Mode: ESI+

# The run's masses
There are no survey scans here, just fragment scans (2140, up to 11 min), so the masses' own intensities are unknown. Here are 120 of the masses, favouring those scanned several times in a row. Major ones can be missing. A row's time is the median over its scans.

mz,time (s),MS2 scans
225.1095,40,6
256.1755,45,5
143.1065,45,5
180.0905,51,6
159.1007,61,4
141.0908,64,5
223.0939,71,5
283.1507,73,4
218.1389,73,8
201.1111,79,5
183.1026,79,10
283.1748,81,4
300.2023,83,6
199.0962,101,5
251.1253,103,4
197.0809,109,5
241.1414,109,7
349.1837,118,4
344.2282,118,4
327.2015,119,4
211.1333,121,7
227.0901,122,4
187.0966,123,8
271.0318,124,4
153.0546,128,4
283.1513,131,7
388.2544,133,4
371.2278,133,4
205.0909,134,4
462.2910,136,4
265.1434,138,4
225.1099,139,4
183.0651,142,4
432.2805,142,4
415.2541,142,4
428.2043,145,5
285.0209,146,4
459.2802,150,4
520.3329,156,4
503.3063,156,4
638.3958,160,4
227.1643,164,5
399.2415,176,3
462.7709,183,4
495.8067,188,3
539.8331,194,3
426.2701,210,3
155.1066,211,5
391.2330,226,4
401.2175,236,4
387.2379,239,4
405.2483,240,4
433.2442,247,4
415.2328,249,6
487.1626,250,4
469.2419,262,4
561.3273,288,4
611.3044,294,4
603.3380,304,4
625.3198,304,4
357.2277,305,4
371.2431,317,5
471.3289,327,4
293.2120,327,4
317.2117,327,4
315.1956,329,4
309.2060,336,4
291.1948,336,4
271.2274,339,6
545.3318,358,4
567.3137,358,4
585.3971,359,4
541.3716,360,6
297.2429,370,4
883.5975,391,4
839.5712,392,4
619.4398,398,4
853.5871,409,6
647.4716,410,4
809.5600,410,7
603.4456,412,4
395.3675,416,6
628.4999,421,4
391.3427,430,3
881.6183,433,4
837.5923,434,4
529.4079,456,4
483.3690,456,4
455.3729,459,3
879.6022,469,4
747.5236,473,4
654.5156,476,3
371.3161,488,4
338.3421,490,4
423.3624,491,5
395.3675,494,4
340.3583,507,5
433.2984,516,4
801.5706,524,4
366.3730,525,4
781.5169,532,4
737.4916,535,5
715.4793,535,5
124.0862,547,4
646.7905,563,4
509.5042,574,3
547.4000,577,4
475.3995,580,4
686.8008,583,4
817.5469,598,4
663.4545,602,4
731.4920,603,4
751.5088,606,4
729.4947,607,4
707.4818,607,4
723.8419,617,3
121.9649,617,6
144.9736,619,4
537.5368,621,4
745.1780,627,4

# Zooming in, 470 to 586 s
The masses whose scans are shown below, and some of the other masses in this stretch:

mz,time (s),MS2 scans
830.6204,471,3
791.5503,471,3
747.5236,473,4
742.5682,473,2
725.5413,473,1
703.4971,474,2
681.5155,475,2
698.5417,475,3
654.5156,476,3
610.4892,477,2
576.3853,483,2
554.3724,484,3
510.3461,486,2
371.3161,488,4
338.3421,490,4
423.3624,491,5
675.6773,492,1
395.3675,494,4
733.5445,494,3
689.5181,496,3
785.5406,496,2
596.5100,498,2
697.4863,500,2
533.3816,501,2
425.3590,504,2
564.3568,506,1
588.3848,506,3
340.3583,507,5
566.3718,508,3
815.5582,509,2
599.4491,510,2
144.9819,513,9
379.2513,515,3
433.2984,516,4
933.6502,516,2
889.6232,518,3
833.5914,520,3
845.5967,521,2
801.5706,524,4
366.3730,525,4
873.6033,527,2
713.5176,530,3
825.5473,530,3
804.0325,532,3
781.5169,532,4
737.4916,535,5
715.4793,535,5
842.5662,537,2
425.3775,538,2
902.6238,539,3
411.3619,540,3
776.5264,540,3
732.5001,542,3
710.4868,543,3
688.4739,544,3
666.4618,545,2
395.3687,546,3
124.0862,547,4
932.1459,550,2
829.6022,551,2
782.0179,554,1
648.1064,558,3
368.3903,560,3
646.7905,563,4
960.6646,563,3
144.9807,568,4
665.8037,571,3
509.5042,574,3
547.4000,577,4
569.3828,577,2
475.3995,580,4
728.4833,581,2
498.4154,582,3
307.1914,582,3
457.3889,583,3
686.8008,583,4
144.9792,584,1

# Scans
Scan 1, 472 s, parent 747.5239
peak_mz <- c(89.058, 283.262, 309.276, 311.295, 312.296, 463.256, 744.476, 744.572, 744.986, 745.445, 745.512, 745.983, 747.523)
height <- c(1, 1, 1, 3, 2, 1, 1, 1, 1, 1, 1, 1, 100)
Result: Ion formula probably C38H76NaO12+. This scan alone may not settle the call.

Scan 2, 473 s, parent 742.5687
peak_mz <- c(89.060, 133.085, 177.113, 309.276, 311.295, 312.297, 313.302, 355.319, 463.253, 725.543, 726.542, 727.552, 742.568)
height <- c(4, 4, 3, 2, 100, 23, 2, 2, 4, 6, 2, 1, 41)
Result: Tentatively CCCCCCCCCCCCCCCCCC(=O)OCCOCCOCCOCCOCCOCCOCCOCCOCCOCCO or a related isomer (C38H76O12, [M+NH4]+). Likely class: Fatty Acyls.
Peak formulas, by exact mass: 742.568 precursor; 725.543 C38H77O12+ (loss of NH3); 311.295 C20H39O2+; 133.085 C6H13O3+

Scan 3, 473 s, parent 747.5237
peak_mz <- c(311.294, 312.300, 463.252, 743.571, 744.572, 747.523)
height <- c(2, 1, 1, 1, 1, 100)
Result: Elutes with scan 2, and together they fit one molecule, C38H76O12, as [M+NH4]+ there and [M+Na]+ here. Tentatively CCCCCCCCCCCCCCCCCC(=O)OCCOCCOCCOCCOCCOCCOCCOCCOCCOCCO or a related isomer (C38H76O12, [M+Na]+).

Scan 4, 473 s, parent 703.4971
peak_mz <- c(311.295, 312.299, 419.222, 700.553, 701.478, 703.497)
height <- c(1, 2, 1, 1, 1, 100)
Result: C36H72NaO11+; most likely C36H72O11 as [M+Na]+. No structure assigned.

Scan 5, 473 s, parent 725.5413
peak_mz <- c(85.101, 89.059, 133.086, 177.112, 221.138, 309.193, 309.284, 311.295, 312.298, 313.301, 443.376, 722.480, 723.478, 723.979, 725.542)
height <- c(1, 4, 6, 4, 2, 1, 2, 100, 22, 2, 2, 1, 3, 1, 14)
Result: Elutes with scan 2, and the two masses fit one molecule, C38H76O12, as [M+NH4]+ there and [M+H]+ here. Tentatively CCCCCCCCCCCCCCCCCC(=O)OCCOCCOCCOCCOCCOCCOCCOCCOCCOCCO or a related isomer (C38H76O12, [M+H]+).
Peak formulas, by exact mass: 725.542 precursor; 311.295 C20H39O2+; 133.086 C6H13O3+; 89.059 C4H9O2+

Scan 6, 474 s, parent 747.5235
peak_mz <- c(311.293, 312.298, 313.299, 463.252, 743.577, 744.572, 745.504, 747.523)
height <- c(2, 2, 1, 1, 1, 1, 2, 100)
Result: Appears at about the same time as scan 2, and together they fit one molecule, C38H76O12, as [M+NH4]+ there and [M+Na]+ here. So this ion is probably C38H76NaO12+.

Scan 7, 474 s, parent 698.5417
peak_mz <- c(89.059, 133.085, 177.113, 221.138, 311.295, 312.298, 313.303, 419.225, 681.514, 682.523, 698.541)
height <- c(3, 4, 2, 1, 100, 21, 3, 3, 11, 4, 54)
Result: Elutes with scan 4, and together they fit one molecule, C36H72O11, as [M+Na]+ there and [M+NH4]+ here. [M+NH4]+ of C36H72O11; probably CCCCCCCCCCCCCCCCCC(=O)OCCOCCOCCOCCOCCOCCOCCOCCOCCO or a near isomer. Likely class: Fatty Acyls.
Peak formulas, by exact mass: 698.541 precursor; 681.514 C36H73O11+ (loss of NH3); 311.295 C20H39O2+

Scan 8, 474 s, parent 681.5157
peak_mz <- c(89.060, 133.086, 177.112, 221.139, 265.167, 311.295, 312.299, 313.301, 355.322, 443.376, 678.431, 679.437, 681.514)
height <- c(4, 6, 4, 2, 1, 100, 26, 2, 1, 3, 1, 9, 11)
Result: Elutes with scan 7, and the two masses fit one molecule, C36H72O11, as [M+NH4]+ there and [M+H]+ here. Tentatively CCCCCCCCCCCCCCCCCC(=O)OCCOCCOCCOCCOCCOCCOCCOCCOCCO or a related isomer (C36H72O11, [M+H]+). Likely class: Fatty Acyls.
Peak formulas, by exact mass: 681.514 precursor; 311.295 C20H39O2+; 133.086 C6H13O3+

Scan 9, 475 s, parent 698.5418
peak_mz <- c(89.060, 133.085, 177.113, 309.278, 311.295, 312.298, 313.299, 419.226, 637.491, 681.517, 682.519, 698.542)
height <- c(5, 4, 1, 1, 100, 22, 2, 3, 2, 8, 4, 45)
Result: Appears at about the same time as scan 4, and together they fit one molecule, C36H72O11, as [M+Na]+ there and [M+NH4]+ here. [M+NH4]+ of C36H72O11; probably CCCCCCCCCCCCCCCCCC(=O)OCCOCCOCCOCCOCCOCCOCCOCCOCCO or a near isomer. Likely class: Fatty Acyls.
Peak formulas, by exact mass: 698.542 precursor; 311.295 C20H39O2+; 133.085 C6H13O3+; 89.060 C4H9O2+

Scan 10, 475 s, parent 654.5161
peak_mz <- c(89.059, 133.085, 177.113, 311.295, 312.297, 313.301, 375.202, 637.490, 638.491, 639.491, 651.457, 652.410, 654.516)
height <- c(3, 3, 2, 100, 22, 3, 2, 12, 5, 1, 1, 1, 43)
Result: [M+NH4]+ of C34H68O10; probably CCCCCCCCCCCCCCCCCC(=O)OCCOCCOCCOCCOCCOCCOCCOCCO or a near isomer. Likely class: Fatty Acyls.
Peak formulas, by exact mass: 654.516 precursor; 637.490 C34H69O10+ (loss of NH3); 311.295 C20H39O2+

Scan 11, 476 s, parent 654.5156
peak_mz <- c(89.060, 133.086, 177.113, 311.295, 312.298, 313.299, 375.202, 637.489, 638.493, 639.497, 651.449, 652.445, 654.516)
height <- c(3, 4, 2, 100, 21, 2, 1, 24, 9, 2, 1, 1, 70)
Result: [M+NH4]+ of C34H68O10; probably CCCCCCCCCCCCCCCCCC(=O)OCCOCCOCCOCCOCCOCCOCCOCCO or a near isomer. Likely class: Fatty Acyls.
Peak formulas, by exact mass: 654.516 precursor; 637.489 C34H69O10+ (loss of NH3); 311.295 C20H39O2+

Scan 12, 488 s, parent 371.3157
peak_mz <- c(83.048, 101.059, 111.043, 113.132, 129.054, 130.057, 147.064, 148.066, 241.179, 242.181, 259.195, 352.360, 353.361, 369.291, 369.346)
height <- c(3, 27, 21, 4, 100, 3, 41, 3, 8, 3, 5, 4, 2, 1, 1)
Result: C22H42O4, [M+H]+: Di(2-ethylhexyl) adipate or an isomer (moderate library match). CCCCC(CC)COC(=O)CCCCC(=O)OCC(CC)CCCC. Belongs to Lipids and lipid-like molecules > Fatty Acyls.
Peak formulas, by exact mass: 241.179 C14H25O3+; 147.064 C6H11O4+; 129.054 C6H9O3+; 101.059 C5H9O2+; 83.048 C5H7O+

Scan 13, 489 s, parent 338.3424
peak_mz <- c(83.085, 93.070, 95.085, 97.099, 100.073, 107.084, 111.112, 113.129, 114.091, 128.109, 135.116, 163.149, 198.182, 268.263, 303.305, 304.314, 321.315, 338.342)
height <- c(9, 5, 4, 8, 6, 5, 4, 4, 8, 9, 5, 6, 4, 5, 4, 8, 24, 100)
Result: Tentatively the lipid FA 22:1 amide (C22H43NO, [M+H]+).

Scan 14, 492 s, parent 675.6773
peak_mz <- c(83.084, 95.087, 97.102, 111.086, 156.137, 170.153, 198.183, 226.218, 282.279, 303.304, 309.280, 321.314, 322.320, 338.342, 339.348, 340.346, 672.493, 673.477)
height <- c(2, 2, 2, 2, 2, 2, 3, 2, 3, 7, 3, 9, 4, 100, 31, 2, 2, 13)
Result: Elutes with scan 13, and together they fit one molecule, C22H43NO, as [M+H]+ there and [2M+H]+ here. The ion is then C44H87N2O2+.
Peak formulas, by exact mass: 338.342 C22H44NO+; 321.314 C22H41O+; 303.304 C22H39+

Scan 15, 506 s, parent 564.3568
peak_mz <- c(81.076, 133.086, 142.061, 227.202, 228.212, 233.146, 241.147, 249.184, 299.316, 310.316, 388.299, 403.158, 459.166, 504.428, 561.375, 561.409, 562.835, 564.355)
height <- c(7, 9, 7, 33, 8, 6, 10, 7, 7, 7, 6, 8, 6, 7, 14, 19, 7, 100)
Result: Low-mass fragments fit 133.086 C6H13O3+. Commonly read as 133.086 (polyethylene glycol unit), though other structures fit.

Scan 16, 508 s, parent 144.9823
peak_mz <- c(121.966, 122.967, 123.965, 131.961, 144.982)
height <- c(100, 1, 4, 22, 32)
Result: Reads as inorganic or metal-containing ion.

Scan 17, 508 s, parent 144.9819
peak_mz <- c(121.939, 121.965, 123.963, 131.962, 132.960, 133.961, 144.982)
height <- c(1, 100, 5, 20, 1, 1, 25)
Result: Reads as inorganic or metal-containing ion.

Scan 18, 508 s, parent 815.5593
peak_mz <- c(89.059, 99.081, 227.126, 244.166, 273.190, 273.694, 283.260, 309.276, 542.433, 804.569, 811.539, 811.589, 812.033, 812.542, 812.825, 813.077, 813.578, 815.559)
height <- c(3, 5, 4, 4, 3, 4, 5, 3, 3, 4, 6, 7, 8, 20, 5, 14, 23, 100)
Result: Ion formula probably C42H82NNaO10P+. The selected precursor is its M+1 isotope peak.

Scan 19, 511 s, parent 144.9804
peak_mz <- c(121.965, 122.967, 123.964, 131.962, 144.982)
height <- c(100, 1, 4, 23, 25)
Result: Reads as inorganic or metal-containing ion.

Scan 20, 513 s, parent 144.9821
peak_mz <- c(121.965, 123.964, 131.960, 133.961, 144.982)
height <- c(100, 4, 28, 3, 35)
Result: Reads as inorganic or metal-containing ion.

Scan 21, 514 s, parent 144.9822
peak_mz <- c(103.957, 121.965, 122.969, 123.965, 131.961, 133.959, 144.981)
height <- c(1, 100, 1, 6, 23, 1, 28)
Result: Reads as inorganic or metal-containing ion.

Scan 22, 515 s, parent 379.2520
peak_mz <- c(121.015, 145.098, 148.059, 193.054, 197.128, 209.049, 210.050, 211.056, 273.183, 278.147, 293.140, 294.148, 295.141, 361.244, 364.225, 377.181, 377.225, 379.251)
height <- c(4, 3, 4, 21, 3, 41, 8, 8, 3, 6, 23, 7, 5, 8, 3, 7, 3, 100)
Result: Not annotated.

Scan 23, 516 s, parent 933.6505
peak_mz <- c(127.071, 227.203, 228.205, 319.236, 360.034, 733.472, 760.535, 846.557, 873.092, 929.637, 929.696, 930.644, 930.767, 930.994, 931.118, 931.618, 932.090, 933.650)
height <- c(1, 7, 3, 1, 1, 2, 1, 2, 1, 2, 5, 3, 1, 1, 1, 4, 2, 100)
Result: Ion formula probably C48H94NaO15+. Another ion of the same compound would help confirm this.

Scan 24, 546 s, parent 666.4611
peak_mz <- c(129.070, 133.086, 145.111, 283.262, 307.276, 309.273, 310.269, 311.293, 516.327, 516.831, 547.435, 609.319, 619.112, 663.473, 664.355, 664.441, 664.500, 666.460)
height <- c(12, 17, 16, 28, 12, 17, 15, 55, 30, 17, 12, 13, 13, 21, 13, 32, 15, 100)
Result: Low-mass fragments fit 133.086 C6H13O3+, 129.070 C10H9+. Commonly read as 133.086 (polyethylene glycol unit), though other structures fit.

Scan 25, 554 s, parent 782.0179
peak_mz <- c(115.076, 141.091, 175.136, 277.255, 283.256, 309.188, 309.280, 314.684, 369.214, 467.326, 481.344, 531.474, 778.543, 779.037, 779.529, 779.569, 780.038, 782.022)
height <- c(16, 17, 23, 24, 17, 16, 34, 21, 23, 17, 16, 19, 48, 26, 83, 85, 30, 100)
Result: Low-mass fragments fit 141.091 C8H13O2+.

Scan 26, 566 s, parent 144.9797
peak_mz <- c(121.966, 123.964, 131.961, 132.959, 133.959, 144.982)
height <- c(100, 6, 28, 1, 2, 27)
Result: Reads as inorganic or metal-containing ion. This scan alone may not settle the call.

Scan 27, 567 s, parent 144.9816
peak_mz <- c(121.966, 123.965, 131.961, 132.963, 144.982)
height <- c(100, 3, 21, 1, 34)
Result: Reads as inorganic or metal-containing ion.

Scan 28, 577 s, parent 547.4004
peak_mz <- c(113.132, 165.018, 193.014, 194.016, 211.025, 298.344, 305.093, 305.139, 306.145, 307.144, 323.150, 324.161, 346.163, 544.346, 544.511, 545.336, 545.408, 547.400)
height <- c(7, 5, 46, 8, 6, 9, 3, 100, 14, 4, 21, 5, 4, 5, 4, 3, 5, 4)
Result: C33H55O6+; most likely C33H54O6 as [M+H]+. No structure assigned. Likely class: Benzene and substituted derivatives. This scan alone may not settle the call.
Ranked candidates for C33H54O6 [M+H]+: Tris(2-ethylhexyl)trimellitate, CCCCC(CC)COC(=O)c1ccc(C(=O)OCC(CC)CCCC)c(C(=O)OCC(CC)CCCC)c1: 0.19; tris(2-methylheptyl) benzene-1,2,4-tricarboxylate, CCCCCC(C)COC(=O)c1ccc(C(=O)OCC(C)CCCCC)c(C(=O)OCC(C)CCCCC)c1: 0.12; trioctyl benzene-1,2,4-tricarboxylate, CCCCCCCCOC(=O)c1ccc(C(=O)OCCCCCCCC)c(C(=O)OCCCCCCCC)c1: 0.12; CCCCCC(C)COC(=O)c1ccc(C(=O)OCCC(C)CCCC)c(C(=O)OCCCCC(C)CC)c1: 0.05; not listed: 0.52
Peak formulas, by exact mass: 547.400 precursor; 305.139 C17H21O5+; 165.018 C8H5O4+; 113.132 C8H17+

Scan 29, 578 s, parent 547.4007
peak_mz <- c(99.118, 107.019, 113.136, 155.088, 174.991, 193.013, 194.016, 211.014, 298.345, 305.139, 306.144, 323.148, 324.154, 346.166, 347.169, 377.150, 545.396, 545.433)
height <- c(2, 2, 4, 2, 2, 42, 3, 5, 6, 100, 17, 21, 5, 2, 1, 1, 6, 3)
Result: The ion is C33H55O6+. This scan alone may not settle the call.

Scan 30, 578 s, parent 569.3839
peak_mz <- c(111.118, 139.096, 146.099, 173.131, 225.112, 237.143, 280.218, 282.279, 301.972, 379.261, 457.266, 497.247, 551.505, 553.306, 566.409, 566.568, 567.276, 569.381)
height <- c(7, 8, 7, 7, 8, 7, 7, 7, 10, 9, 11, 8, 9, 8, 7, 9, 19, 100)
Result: Appears at about the same time as scan 28, and the two masses fit one molecule, C33H54O6, as [M+H]+ there and [M+Na]+ here. That would make the ion C33H54NaO6+.

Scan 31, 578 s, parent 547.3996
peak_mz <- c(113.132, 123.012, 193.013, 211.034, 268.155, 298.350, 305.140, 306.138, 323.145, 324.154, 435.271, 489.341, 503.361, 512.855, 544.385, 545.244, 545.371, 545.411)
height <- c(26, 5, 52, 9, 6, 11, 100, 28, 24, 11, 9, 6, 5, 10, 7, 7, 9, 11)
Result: The ion is C33H55O6+. This scan alone may not settle the call.

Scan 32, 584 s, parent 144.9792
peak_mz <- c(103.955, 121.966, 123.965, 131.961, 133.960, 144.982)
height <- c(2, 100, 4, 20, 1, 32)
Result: Reads as inorganic or metal-containing ion. This scan alone may not settle the call.

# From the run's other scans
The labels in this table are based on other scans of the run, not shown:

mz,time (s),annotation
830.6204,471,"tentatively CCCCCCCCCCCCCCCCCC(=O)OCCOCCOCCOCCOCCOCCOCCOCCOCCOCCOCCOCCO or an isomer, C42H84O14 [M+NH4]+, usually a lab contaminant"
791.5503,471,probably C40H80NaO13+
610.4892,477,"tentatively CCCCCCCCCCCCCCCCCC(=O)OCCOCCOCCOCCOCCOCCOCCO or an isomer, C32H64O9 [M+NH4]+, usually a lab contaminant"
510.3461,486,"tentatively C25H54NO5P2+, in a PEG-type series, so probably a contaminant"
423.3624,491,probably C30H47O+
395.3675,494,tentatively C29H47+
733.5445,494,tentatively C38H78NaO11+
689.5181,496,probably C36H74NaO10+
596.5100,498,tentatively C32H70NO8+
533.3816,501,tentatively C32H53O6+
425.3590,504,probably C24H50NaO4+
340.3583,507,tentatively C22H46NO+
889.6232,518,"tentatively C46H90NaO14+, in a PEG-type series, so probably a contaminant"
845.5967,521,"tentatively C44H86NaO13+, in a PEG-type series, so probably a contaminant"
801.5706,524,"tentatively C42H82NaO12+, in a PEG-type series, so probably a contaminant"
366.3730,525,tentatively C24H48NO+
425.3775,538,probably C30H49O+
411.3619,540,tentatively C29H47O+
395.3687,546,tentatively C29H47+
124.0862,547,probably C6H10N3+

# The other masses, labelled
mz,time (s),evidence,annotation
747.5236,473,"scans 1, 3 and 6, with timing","probably [M+Na]+ of the molecule that gives 725.5413 (C38H76O12), usually a lab contaminant"
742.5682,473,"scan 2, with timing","probably [M+NH4]+ of the molecule that gives 725.5413 (C38H76O12), usually a lab contaminant"
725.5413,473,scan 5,"tentatively CCCCCCCCCCCCCCCCCC(=O)OCCOCCOCCOCCOCCOCCOCCOCCOCCOCCO or an isomer, C38H76O12 [M+H]+, usually a lab contaminant"
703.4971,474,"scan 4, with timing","probably [M+Na]+ of the molecule that gives 698.5417 (C36H72O11), usually a lab contaminant"
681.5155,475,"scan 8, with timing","probably [M+H]+ of the molecule that gives 698.5417 (C36H72O11), usually a lab contaminant"
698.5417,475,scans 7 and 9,"likely CCCCCCCCCCCCCCCCCC(=O)OCCOCCOCCOCCOCCOCCOCCOCCOCCO or an isomer, C36H72O11 [M+NH4]+, usually a lab contaminant"
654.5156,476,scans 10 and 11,"likely CCCCCCCCCCCCCCCCCC(=O)OCCOCCOCCOCCOCCOCCOCCOCCO or an isomer, C34H68O10 [M+NH4]+, usually a lab contaminant"
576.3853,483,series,"probably an ethoxylated polymer, one of a series 44.026 Da apart in neutral mass"
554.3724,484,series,"probably an ethoxylated polymer, one of a series 44.026 Da apart in neutral mass"
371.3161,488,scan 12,"tentatively Di(2-ethylhexyl) adipate or an isomer, C22H42O4 [M+H]+, usually a lab contaminant"
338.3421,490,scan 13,"tentatively FA 22:1 amide, C22H43NO [M+H]+, usually a lab contaminant"
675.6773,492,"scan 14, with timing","probably [2M+H]+ of the molecule that gives 338.3421 (tentatively FA 22:1 amide), usually a lab contaminant"
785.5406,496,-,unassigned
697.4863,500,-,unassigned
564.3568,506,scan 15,unassigned
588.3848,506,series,"probably an ethoxylated polymer, one of a series 44.026 Da apart in neutral mass"
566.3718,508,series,"probably an ethoxylated polymer, one of a series 44.026 Da apart in neutral mass"
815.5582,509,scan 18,perhaps an isotope peak of C42H82NNaO10P+
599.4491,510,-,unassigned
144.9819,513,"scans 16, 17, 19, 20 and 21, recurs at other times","probably an inorganic or metal-containing ion (perhaps background, or a peak's tail)"
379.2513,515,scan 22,unassigned
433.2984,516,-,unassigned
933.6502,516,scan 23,"tentatively C48H94NaO15+, in a PEG-type series, so probably a contaminant"
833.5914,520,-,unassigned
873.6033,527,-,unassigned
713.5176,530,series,"probably an ethoxylated polymer, one of a series 44.026 Da apart in neutral mass"
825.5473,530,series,"probably an ethoxylated polymer, one of a series 44.026 Da apart in neutral mass"
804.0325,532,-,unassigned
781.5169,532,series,"probably an ethoxylated polymer, one of a series 44.026 Da apart in neutral mass"
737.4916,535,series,"probably an ethoxylated polymer, one of a series 44.026 Da apart in neutral mass"
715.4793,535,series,"probably an ethoxylated polymer, one of a series 44.026 Da apart in neutral mass"
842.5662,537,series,"probably an ethoxylated polymer, one of a series 44.026 Da apart in neutral mass"
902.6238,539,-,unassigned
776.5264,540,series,"probably an ethoxylated polymer, one of a series 44.026 Da apart in neutral mass"
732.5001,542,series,"probably an ethoxylated polymer, one of a series 44.026 Da apart in neutral mass"
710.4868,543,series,"probably an ethoxylated polymer, one of a series 44.026 Da apart in neutral mass"
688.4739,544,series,"probably an ethoxylated polymer, one of a series 44.026 Da apart in neutral mass"
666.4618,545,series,"probably an ethoxylated polymer, one of a series 44.026 Da apart in neutral mass"
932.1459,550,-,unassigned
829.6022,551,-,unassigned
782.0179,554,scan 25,unassigned
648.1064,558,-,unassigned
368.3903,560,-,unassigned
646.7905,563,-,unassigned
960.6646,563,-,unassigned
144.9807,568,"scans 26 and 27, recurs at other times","probably an inorganic or metal-containing ion (perhaps background, or a peak's tail)"
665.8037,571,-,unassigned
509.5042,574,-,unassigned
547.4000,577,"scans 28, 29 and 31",probably C33H54O6 [M+H]+
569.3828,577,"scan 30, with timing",probably [M+Na]+ of the molecule that gives 547.4000 (C33H54O6)
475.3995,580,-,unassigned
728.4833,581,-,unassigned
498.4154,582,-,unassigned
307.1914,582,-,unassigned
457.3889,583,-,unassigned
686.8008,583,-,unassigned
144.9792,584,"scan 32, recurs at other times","probably an inorganic or metal-containing ion (perhaps background, or a peak's tail)"

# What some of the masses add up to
- At 473 s, 3 masses probably come from one molecule, tentatively CCCCCCCCCCCCCCCCCC(=O)OCCOCCOCCOCCOCCOCCOCCOCCOCCOCCO or an isomer (C38H76O12), usually a lab contaminant: 725.5413 [M+H]+, 747.5236 [M+Na]+ and 742.5682 [M+NH4]+.
- At 475 s, 3 masses probably come from one molecule, likely CCCCCCCCCCCCCCCCCC(=O)OCCOCCOCCOCCOCCOCCOCCOCCOCCO or an isomer (C36H72O11), usually a lab contaminant: 698.5417 [M+NH4]+, 681.5155 [M+H]+ and 703.4971 [M+Na]+.
- At 490 s, 2 masses probably come from one molecule, tentatively FA 22:1 amide (C22H43NO), usually a lab contaminant: 338.3421 [M+H]+ and 675.6773 [2M+H]+.
- At 577 s, 2 masses probably come from one molecule, C33H54O6: 547.4000 [M+H]+ and 569.3828 [M+Na]+.